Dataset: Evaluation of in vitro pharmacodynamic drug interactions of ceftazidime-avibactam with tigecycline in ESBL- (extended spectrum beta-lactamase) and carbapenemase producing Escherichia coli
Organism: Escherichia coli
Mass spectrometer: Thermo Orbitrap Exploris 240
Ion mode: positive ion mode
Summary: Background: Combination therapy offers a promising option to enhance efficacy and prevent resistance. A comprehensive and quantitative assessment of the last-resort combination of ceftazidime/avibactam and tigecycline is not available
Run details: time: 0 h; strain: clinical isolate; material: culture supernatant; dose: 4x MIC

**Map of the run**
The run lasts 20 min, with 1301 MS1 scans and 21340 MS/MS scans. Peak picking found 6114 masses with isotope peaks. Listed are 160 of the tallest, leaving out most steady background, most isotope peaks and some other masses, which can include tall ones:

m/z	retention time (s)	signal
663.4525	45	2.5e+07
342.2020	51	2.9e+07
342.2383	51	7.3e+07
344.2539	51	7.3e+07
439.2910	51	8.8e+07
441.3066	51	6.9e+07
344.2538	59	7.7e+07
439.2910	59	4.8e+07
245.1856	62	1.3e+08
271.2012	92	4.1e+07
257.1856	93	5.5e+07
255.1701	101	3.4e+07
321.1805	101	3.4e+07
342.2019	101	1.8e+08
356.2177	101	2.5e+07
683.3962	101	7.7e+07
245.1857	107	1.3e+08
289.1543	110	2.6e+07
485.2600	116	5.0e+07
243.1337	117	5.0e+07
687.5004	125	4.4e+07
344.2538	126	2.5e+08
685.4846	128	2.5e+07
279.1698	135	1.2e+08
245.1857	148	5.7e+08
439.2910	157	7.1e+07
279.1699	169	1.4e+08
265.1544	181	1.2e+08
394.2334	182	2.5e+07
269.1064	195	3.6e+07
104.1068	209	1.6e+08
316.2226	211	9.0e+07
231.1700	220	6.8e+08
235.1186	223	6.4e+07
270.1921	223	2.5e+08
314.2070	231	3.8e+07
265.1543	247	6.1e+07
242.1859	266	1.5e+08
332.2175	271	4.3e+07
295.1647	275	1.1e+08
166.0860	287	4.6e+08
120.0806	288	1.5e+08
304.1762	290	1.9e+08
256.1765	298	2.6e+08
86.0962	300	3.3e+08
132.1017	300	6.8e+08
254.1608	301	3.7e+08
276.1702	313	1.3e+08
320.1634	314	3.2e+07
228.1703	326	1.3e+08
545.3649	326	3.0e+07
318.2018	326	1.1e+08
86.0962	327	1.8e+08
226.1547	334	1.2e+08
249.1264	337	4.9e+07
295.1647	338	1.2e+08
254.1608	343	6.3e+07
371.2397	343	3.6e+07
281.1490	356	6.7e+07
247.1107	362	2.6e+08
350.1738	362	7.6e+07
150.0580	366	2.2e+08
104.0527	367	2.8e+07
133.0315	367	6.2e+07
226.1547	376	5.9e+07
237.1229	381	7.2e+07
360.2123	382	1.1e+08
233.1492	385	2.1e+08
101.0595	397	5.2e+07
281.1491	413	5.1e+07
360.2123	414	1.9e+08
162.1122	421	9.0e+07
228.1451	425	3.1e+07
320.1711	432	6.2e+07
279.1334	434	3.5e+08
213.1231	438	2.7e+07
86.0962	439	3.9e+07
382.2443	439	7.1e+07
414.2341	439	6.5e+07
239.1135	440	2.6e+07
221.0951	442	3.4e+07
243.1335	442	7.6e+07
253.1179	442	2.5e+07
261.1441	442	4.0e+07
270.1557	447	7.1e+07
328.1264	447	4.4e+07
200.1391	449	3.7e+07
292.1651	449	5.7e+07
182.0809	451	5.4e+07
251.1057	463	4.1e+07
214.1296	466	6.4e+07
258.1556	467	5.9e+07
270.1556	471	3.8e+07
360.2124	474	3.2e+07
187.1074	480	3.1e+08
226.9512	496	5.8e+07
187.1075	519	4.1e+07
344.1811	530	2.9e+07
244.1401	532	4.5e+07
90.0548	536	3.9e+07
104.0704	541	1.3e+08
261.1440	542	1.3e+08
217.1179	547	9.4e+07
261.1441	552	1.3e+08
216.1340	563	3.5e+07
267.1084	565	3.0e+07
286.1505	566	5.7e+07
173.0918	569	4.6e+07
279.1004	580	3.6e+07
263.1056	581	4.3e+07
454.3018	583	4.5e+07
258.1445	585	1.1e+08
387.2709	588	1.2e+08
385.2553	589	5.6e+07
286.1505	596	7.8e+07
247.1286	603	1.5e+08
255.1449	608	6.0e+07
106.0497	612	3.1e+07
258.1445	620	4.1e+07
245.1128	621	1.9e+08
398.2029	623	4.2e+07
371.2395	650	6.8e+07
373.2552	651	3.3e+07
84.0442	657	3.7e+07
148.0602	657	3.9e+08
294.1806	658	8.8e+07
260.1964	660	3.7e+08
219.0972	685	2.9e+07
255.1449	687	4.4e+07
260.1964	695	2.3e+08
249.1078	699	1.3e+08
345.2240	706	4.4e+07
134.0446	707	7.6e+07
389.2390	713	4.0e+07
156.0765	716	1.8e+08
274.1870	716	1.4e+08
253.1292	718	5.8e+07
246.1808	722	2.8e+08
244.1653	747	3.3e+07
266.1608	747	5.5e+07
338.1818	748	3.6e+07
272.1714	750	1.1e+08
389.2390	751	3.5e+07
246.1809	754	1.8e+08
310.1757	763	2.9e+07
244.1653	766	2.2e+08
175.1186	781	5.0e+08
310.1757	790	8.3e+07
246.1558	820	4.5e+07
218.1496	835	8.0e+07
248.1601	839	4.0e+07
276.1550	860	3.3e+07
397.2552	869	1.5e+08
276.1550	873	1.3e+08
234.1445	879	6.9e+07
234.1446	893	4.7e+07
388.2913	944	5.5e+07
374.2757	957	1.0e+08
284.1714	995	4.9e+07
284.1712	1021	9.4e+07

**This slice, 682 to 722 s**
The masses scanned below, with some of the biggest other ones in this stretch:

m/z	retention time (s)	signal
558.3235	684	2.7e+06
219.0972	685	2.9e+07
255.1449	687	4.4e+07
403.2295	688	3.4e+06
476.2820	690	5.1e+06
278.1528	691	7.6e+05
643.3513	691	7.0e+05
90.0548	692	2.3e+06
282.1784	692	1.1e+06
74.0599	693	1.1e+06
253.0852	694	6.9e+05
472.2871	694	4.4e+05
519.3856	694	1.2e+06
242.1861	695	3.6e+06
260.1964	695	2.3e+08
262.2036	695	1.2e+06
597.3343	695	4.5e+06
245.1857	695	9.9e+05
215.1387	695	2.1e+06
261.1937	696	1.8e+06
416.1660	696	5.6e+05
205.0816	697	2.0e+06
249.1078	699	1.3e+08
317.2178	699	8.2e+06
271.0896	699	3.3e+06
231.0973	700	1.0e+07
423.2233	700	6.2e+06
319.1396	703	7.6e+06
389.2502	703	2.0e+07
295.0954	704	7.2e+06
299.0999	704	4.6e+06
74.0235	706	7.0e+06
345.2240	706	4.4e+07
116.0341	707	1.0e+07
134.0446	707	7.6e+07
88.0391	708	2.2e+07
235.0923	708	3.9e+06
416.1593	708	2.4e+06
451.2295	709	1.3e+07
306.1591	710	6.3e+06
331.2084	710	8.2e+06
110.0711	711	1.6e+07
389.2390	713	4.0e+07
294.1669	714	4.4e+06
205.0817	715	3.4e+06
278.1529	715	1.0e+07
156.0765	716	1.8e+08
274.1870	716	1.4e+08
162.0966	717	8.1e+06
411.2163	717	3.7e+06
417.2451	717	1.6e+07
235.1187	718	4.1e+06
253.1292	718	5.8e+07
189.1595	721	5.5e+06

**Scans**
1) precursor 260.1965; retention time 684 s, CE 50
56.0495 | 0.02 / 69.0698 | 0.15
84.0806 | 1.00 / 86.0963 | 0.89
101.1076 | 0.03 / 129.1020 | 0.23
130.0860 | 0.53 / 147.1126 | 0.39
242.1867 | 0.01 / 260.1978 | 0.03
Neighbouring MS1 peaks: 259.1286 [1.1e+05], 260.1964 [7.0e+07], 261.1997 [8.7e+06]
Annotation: Tentatively H-Lys-Leu-OH, CC(C)CC(NC(=O)C(N)CCCCN)C(=O)O or a related isomer (C12H25N3O3, [M+H]+).
Peaks: 260.1978: precursor; 147.1126: C6H15N2O2+; 130.0860: C6H12NO2+; 129.1020: C6H13N2O+; 86.0963: C5H12N+; 84.0806: C5H10N+; 69.0698: C5H9+

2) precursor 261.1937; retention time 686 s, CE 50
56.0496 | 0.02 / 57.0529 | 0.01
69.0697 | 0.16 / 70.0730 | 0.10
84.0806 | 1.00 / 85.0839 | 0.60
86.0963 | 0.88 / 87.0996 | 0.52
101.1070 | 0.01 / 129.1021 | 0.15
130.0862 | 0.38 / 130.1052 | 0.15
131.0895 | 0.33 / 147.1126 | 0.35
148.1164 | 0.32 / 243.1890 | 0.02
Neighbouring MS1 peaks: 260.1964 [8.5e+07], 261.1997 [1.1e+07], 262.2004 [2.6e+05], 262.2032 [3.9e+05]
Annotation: Low-mass fragments fit 147.1126 C6H15N2O2+, 130.0862 C6H12NO2+, 129.1021 C6H13N2O+, 86.0963 C5H12N+, 84.0806 C5H10N+, 69.0697 C5H9+. Often a marker: 86.0963 (leucine or isoleucine immonium), 84.0806 (lysine or pipecolate immonium); isomers are possible. The spectrum may be mixed.

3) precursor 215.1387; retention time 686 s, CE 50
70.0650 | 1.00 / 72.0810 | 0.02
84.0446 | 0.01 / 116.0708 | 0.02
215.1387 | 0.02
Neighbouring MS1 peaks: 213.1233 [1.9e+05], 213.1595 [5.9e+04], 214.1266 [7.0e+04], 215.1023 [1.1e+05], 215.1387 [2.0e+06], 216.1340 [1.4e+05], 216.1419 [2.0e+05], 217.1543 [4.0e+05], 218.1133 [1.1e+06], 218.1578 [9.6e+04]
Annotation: [M+H]+ of C10H18N2O3; probably H-Pro-Val-OH, CC(C)C(NC(=O)C1CCCN1)C(=O)O or a near isomer.
Peaks: 215.1387: precursor; 70.0650: C4H8N+

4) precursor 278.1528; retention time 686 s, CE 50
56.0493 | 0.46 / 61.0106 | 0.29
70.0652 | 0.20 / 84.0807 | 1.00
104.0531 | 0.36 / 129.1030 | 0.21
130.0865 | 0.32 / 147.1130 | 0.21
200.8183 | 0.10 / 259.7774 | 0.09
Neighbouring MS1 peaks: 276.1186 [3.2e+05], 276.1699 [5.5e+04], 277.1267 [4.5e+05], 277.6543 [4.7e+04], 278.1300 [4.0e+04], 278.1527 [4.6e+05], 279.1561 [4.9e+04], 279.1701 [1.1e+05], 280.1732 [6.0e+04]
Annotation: Tentatively methionyllysine, CSCCC(N)C(=O)NC(CCCCN)C(=O)O or a related isomer (C11H23N3O3S, [M+H]+).
Peaks: 147.1130: C6H15N2O2+; 130.0865: C6H12NO2+; 129.1030: C6H13N2O+; 104.0531: C4H10NS+; 84.0807: C5H10N+; 70.0652: C4H8N+; 61.0106: C2H5S+; 56.0493: C3H6N+

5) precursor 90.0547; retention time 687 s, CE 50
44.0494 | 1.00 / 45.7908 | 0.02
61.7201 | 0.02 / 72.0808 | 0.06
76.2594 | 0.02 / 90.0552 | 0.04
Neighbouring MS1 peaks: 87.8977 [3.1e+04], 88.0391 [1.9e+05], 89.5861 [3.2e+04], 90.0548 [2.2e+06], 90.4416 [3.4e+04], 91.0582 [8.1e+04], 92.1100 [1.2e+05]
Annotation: C3H8NO2+; most likely C3H7NO2 as [M+H]+. No structure assigned.
Structure candidates for C3H7NO2 [M+H]+, most likely first: Alanine, CC(N)C(=O)O (0.26); Sarcosine, CNCC(=O)O (0.13); something else (0.61)
Peaks: 90.0552: precursor; 44.0494: C2H6N+ (CH2O2 lost)

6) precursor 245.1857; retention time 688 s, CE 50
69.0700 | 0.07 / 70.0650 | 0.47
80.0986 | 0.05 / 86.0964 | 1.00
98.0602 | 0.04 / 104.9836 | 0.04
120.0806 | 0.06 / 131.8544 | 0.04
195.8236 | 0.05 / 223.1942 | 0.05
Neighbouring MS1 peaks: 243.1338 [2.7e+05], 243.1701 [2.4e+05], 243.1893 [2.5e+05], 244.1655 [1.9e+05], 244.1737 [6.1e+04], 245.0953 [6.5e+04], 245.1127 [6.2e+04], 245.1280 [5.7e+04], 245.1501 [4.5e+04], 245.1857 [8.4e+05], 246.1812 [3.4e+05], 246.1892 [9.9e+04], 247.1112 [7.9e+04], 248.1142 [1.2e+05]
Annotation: Tentatively H-Leu-Ile-OH, CCC(C)C(NC(=O)C(N)CC(C)C)C(=O)O or a related isomer (C12H24N2O3, [M+H]+).
Peaks: 120.0806: C8H10N+; 98.0602: C5H8NO+; 86.0964: C5H12N+; 70.0650: C4H8N+; 69.0700: C5H9+

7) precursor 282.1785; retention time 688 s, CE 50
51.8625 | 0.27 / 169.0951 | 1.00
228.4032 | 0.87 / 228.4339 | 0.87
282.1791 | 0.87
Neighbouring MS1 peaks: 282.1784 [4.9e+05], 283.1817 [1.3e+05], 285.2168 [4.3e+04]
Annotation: Appears at about the same time as scan 1, and together they fit one molecule, C12H25N3O3, as [M+H]+ there and [M+Na]+ here. That would make the ion C12H25N3NaO3+.

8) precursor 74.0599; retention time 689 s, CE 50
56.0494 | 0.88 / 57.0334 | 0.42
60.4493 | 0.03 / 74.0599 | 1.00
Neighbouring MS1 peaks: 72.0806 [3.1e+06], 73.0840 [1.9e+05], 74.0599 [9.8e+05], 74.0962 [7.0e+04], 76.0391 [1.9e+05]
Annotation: C3H8NO+; most likely C3H7NO as [M+H]+. No structure assigned.
Structure candidates for C3H7NO [M+H]+, most likely first: Aminoacetone, CC(=O)CN (0.39); Propanamide, CCC(N)=O (0.09); 2-aminoprop-2-en-1-ol, C=C(N)CO (0.03); something else (0.49)
Peaks: 74.0599: precursor; 57.0334: C3H5O+ (NH3 lost); 56.0494: C3H6N+ (H2O lost)

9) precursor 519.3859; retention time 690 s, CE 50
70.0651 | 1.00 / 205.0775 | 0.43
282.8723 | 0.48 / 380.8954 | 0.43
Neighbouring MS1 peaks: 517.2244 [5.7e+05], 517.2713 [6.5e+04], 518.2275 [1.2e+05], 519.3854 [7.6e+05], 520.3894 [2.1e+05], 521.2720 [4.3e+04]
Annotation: Ion formula C24H51N6O6+; adduct and structure open. This scan alone may not settle the call.

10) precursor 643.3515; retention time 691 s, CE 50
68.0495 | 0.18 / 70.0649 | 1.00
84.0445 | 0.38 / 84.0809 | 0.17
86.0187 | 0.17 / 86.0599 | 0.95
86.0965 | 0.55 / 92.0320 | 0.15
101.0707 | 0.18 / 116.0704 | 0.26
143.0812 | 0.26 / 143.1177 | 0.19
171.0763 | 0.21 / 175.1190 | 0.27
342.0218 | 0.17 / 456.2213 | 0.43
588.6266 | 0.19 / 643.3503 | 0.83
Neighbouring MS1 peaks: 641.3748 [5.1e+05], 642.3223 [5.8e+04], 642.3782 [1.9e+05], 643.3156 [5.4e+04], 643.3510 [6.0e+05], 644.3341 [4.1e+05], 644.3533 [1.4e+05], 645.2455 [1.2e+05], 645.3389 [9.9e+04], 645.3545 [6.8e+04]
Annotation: C26H47N10O9+; most likely C26H46N10O9 as [M+H]+. No structure assigned.
Peaks: 643.3503: precursor; 175.1190: C6H15N4O2+; 171.0763: C7H11N2O3+; 143.1177: C7H15N2O+; 143.0812: C6H11N2O2+; 116.0704: C5H10NO2+; 101.0707: C4H9N2O+; 86.0965: C5H12N+; 86.0599: C4H8NO+; 84.0809: C5H10N+; 84.0445: C4H6NO+; 70.0649: C4H8N+; 68.0495: C4H6N+

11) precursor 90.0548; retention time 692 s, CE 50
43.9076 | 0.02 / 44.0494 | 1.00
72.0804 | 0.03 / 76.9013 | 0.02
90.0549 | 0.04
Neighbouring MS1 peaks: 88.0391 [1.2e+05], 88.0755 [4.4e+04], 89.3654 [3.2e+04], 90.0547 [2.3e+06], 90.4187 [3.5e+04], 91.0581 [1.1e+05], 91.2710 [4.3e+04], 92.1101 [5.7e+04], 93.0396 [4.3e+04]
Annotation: Tentatively Sarcosine, CNCC(=O)O or a related isomer (C3H7NO2, [M+H]+).
Structure candidates for C3H7NO2 [M+H]+, most likely first: Sarcosine, CNCC(=O)O (0.18); something else (0.82)
Peaks: 90.0549: precursor; 44.0494: C2H6N+ (CH2O2 lost)

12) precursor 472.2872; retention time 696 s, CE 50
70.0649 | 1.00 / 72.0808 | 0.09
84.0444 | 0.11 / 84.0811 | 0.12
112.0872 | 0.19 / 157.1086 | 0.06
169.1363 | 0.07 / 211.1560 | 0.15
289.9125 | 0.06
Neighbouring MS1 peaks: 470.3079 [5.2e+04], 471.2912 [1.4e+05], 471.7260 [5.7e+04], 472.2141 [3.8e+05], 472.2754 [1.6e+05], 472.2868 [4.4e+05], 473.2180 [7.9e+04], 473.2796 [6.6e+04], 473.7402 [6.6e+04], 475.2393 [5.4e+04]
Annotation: C20H38N7O6+; most likely C20H37N7O6 as [M+H]+. No structure assigned.
Structure candidates for C20H37N7O6 [M+H]+, most likely first: CC(C)C(NC(=O)C(N)CCCNC(=N)N)C(=O)N1CCCC1C(=O)NC(C(=O)O)C(C)O (in silico) (0.14); something else (0.86)
Peaks: 211.1560: C10H19N4O+; 157.1086: C6H13N4O+; 112.0872: C5H10N3+; 84.0811: C5H10N+; 84.0444: C4H6NO+; 72.0808: C4H10N+; 70.0649: C4H8N+

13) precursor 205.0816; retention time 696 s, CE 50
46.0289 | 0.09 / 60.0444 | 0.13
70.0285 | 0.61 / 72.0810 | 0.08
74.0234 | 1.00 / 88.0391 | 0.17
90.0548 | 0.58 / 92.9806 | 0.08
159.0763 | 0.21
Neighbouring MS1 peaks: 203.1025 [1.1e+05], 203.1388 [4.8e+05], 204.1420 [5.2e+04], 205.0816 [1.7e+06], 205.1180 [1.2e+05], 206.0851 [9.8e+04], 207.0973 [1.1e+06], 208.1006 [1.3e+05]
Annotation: C7H13N2O5+; most likely C7H12N2O5 as [M+H]+. No structure assigned.
Structure candidates for C7H12N2O5 [M+H]+, most likely first: beta-aspartyl-alanine, CC(NC(=O)CC(N)C(=O)O)C(=O)O (0.38); aspartylalanine, CC(NC(=O)C(N)CC(=O)O)C(=O)O (0.14); Ala-asp, CC(N)C(=O)NC(CC(=O)O)C(=O)O (0.03); something else (0.45)
Peaks: 159.0763: C6H11N2O3+ (CH2O2 lost); 90.0548: C3H8NO2+; 88.0391: C3H6NO2+; 74.0234: C2H4NO2+; 72.0810: C4H10N+; 70.0285: C3H4NO+; 60.0444: C2H6NO+; 46.0289: CH4NO+

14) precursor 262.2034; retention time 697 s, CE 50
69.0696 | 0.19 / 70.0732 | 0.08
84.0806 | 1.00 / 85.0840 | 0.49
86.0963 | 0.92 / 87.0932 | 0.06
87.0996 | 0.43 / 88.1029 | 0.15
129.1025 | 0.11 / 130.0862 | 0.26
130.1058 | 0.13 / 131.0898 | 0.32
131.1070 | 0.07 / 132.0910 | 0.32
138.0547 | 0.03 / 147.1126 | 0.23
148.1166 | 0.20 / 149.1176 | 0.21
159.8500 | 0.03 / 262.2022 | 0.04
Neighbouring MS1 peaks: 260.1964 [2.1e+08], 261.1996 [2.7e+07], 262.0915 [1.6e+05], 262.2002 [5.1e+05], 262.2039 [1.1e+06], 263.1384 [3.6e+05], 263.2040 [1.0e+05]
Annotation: Ion formula probably C12H26N3O3+. The selected precursor is its M+2 isotope peak.

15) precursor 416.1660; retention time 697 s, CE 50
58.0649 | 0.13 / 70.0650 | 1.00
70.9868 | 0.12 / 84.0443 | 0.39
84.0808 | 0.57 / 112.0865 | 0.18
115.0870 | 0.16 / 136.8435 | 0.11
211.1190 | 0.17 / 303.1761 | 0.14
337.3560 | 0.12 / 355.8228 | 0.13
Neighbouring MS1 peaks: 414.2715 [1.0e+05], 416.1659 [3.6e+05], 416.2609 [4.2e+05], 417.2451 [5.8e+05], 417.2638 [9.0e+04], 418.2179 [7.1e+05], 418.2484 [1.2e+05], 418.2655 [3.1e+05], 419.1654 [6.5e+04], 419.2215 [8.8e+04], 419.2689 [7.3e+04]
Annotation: Low-mass fragments fit 112.0865 C5H10N3+, 84.0808 C5H10N+, 84.0443 C4H6NO+, 70.0650 C4H8N+, 58.0649 C3H8N+. Often a marker: 84.0808 (lysine or pipecolate immonium), 84.0443 (glutamate or glutamine fragment), 70.0650 (proline immonium); isomers are possible. The spectrum may be mixed.

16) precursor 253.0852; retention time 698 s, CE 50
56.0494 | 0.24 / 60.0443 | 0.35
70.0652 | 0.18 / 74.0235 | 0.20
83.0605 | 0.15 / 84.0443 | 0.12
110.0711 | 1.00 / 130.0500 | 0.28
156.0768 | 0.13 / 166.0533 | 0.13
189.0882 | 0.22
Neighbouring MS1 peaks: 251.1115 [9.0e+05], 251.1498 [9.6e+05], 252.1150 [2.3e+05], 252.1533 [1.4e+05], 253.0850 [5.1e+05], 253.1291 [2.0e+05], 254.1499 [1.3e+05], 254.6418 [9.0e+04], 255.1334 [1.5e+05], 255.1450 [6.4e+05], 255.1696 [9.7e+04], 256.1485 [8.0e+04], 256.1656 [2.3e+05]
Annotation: Ion formula probably C8H17N2O5S+.
Peaks: 166.0533: C5H12NO3S+ (C3H5NO2 lost); 130.0500: C5H8NO3+; 84.0443: C4H6NO+; 83.0605: C4H7N2+; 74.0235: C2H4NO2+; 70.0652: C4H8N+; 60.0443: C2H6NO+; 56.0494: C3H6N+

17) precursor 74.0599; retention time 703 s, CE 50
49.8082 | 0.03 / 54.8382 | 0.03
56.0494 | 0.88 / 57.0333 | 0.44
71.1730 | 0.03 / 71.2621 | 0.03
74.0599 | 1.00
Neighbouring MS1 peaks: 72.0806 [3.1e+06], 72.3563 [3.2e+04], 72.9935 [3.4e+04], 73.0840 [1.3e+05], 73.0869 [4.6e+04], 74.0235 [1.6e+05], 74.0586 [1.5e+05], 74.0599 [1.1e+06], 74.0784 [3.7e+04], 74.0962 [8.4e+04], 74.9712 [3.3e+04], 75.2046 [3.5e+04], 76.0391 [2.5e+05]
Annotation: C3H8NO+; most likely C3H7NO as [M+H]+. No structure assigned.
Structure candidates for C3H7NO [M+H]+, most likely first: Aminoacetone, CC(=O)CN (0.39); Propanamide, CCC(N)=O (0.09); 2-aminoprop-2-en-1-ol, C=C(N)CO (0.03); something else (0.49)
Peaks: 74.0599: precursor; 57.0333: C3H5O+ (NH3 lost); 56.0494: C3H6N+ (H2O lost)

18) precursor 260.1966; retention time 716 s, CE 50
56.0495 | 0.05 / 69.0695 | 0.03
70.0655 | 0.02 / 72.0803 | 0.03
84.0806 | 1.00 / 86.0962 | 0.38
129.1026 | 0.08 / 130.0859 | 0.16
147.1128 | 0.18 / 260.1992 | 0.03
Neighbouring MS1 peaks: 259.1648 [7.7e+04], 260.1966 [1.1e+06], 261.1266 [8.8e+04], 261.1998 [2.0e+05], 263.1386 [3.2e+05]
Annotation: C12H26N3O3+; most likely C12H25N3O3 as [M+H]+. No structure assigned.
Peaks: 260.1992: precursor; 147.1128: C6H15N2O2+; 130.0859: C6H12NO2+; 129.1026: C6H13N2O+; 86.0962: C5H12N+; 84.0806: C5H10N+; 56.0495: C3H6N+

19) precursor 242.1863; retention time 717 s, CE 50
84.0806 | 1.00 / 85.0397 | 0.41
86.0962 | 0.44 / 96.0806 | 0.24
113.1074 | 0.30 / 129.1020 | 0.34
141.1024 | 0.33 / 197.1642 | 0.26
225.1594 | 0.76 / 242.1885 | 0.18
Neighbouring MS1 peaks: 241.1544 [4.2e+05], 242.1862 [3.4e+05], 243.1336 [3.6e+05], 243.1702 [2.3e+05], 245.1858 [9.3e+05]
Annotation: This mass peaks at the same time as that of scan 1, and together they fit one molecule, C12H25N3O3, as [M+H]+ there and [M+H-H2O]+ here. That would make the ion C12H24N3O2+.
Structure candidates for C12H23N3O2 [M+H]+, most likely first: 3-(4-aminobutyl)-6-(2-methylpropyl)piperazine-2,5-dione, CC(C)CC1NC(=O)C(CCCCN)NC1=O (0.24); 3-(4-aminobutyl)-6-[(2S)-butan-2-yl]piperazine-2,5-dione, CCC(C)C1NC(=O)C(CCCCN)NC1=O (in silico) (0.04); something else (0.72)
Peaks: 242.1885: precursor; 225.1594: C12H21N2O2+ (NH3 lost); 197.1642: C11H21N2O+ (CH3NO lost); 141.1024: C7H13N2O+; 129.1020: C6H13N2O+; 113.1074: C6H13N2+; 96.0806: C6H10N+; 86.0962: C5H12N+; 85.0397: C3H5N2O+; 84.0806: C5H10N+

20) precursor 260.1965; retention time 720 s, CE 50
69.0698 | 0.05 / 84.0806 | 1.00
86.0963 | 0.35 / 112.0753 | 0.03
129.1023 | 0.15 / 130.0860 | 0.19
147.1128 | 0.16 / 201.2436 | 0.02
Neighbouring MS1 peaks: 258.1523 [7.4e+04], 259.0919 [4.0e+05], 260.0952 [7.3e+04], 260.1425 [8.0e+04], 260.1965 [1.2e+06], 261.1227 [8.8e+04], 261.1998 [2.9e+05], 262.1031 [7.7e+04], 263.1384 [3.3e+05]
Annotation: [M+H]+, C12H25N3O3, NC(CCCCN)C(=O)NC(CC(C)C)C(=O)O, H-Lys-Leu-OH [level 2] The spectrum does not separate it from isoleucyl-lysine (CCC(C)C(N)C(=O)NC(CCCCN)C(=O)O).
Peaks: 147.1128: C6H15N2O2+; 130.0860: C6H12NO2+; 129.1023: C6H13N2O+; 86.0963: C5H12N+; 84.0806: C5H10N+

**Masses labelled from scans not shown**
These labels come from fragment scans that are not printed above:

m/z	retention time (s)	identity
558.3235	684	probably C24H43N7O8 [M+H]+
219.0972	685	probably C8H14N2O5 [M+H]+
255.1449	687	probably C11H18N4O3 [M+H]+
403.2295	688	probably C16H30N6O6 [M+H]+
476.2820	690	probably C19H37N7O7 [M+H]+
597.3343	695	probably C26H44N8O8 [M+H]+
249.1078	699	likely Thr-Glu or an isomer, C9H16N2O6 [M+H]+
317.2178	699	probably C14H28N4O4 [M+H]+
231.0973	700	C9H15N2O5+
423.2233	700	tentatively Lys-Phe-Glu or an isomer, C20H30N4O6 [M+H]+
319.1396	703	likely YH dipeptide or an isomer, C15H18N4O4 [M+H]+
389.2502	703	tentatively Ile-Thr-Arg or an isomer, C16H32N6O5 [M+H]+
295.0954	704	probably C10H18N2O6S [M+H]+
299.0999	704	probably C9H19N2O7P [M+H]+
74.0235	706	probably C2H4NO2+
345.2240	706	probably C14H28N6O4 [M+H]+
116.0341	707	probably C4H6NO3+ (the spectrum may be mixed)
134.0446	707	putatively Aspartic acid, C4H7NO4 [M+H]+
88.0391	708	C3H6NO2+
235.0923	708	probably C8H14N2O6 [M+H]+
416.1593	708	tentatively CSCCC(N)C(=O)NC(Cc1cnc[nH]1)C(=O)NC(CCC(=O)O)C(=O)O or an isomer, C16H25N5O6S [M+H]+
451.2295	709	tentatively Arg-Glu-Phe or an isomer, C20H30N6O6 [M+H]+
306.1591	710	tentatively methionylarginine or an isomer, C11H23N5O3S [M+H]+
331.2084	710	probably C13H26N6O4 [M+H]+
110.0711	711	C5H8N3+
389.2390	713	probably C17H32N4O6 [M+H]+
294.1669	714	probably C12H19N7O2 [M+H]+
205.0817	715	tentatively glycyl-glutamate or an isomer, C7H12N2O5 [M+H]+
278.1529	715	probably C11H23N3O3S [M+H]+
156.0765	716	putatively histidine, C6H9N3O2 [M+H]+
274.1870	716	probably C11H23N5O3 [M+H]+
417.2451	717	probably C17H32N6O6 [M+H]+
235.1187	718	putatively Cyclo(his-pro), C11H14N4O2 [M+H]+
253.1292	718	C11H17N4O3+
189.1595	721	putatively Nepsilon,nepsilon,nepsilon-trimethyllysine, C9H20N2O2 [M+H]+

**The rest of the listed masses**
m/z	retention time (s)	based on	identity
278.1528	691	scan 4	tentatively methionyllysine or an isomer, C11H23N3O3S [M+H]+
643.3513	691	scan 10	probably C26H46N10O9 [M+H]+
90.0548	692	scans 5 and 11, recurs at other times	tentatively Sarcosine or an isomer, C3H7NO2 [M+H]+ (perhaps background, or a peak's tail)
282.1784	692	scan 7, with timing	probably [M+Na]+ of the molecule that gives 260.1964 (putatively H-Lys-Leu-OH or an isomer)
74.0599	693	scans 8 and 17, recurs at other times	probably C3H7NO [M+H]+ (perhaps background, or a peak's tail)
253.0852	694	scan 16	tentatively C8H17N2O5S+
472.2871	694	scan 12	probably C20H37N7O6 [M+H]+
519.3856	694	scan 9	probably C24H51N6O6+
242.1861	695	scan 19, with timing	probably [M+H-H2O]+ of the molecule that gives 260.1964 (putatively H-Lys-Leu-OH or an isomer)
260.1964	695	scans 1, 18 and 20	putatively H-Lys-Leu-OH or an isomer, C12H25N3O3 [M+H]+
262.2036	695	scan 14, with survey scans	probably an isotope peak of 260.1964
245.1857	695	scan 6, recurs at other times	tentatively H-Leu-Ile-OH or an isomer, C12H24N2O3 [M+H]+ (perhaps background, or a peak's tail)
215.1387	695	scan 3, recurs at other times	likely H-Pro-Val-OH or an isomer, C10H18N2O3 [M+H]+ (perhaps background, or a peak's tail)
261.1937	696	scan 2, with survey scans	probably an isotope peak of 260.1964
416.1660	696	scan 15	not assigned
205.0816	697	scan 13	probably C7H12N2O5 [M+H]+
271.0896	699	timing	probably [M+Na]+ of the molecule that gives 249.1078 (likely Thr-Glu or an isomer)
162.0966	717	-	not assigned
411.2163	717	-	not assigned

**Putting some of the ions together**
- At 695 s, 3 masses probably come from one molecule, putatively H-Lys-Leu-OH or an isomer (C12H25N3O3): 260.1964 [M+H]+, 282.1784 [M+Na]+ and 242.1861 [M+H-H2O]+.
- At 699 s, 2 masses probably come from one molecule, likely Thr-Glu or an isomer (C9H16N2O6): 249.1078 [M+H]+ and 271.0896 [M+Na]+.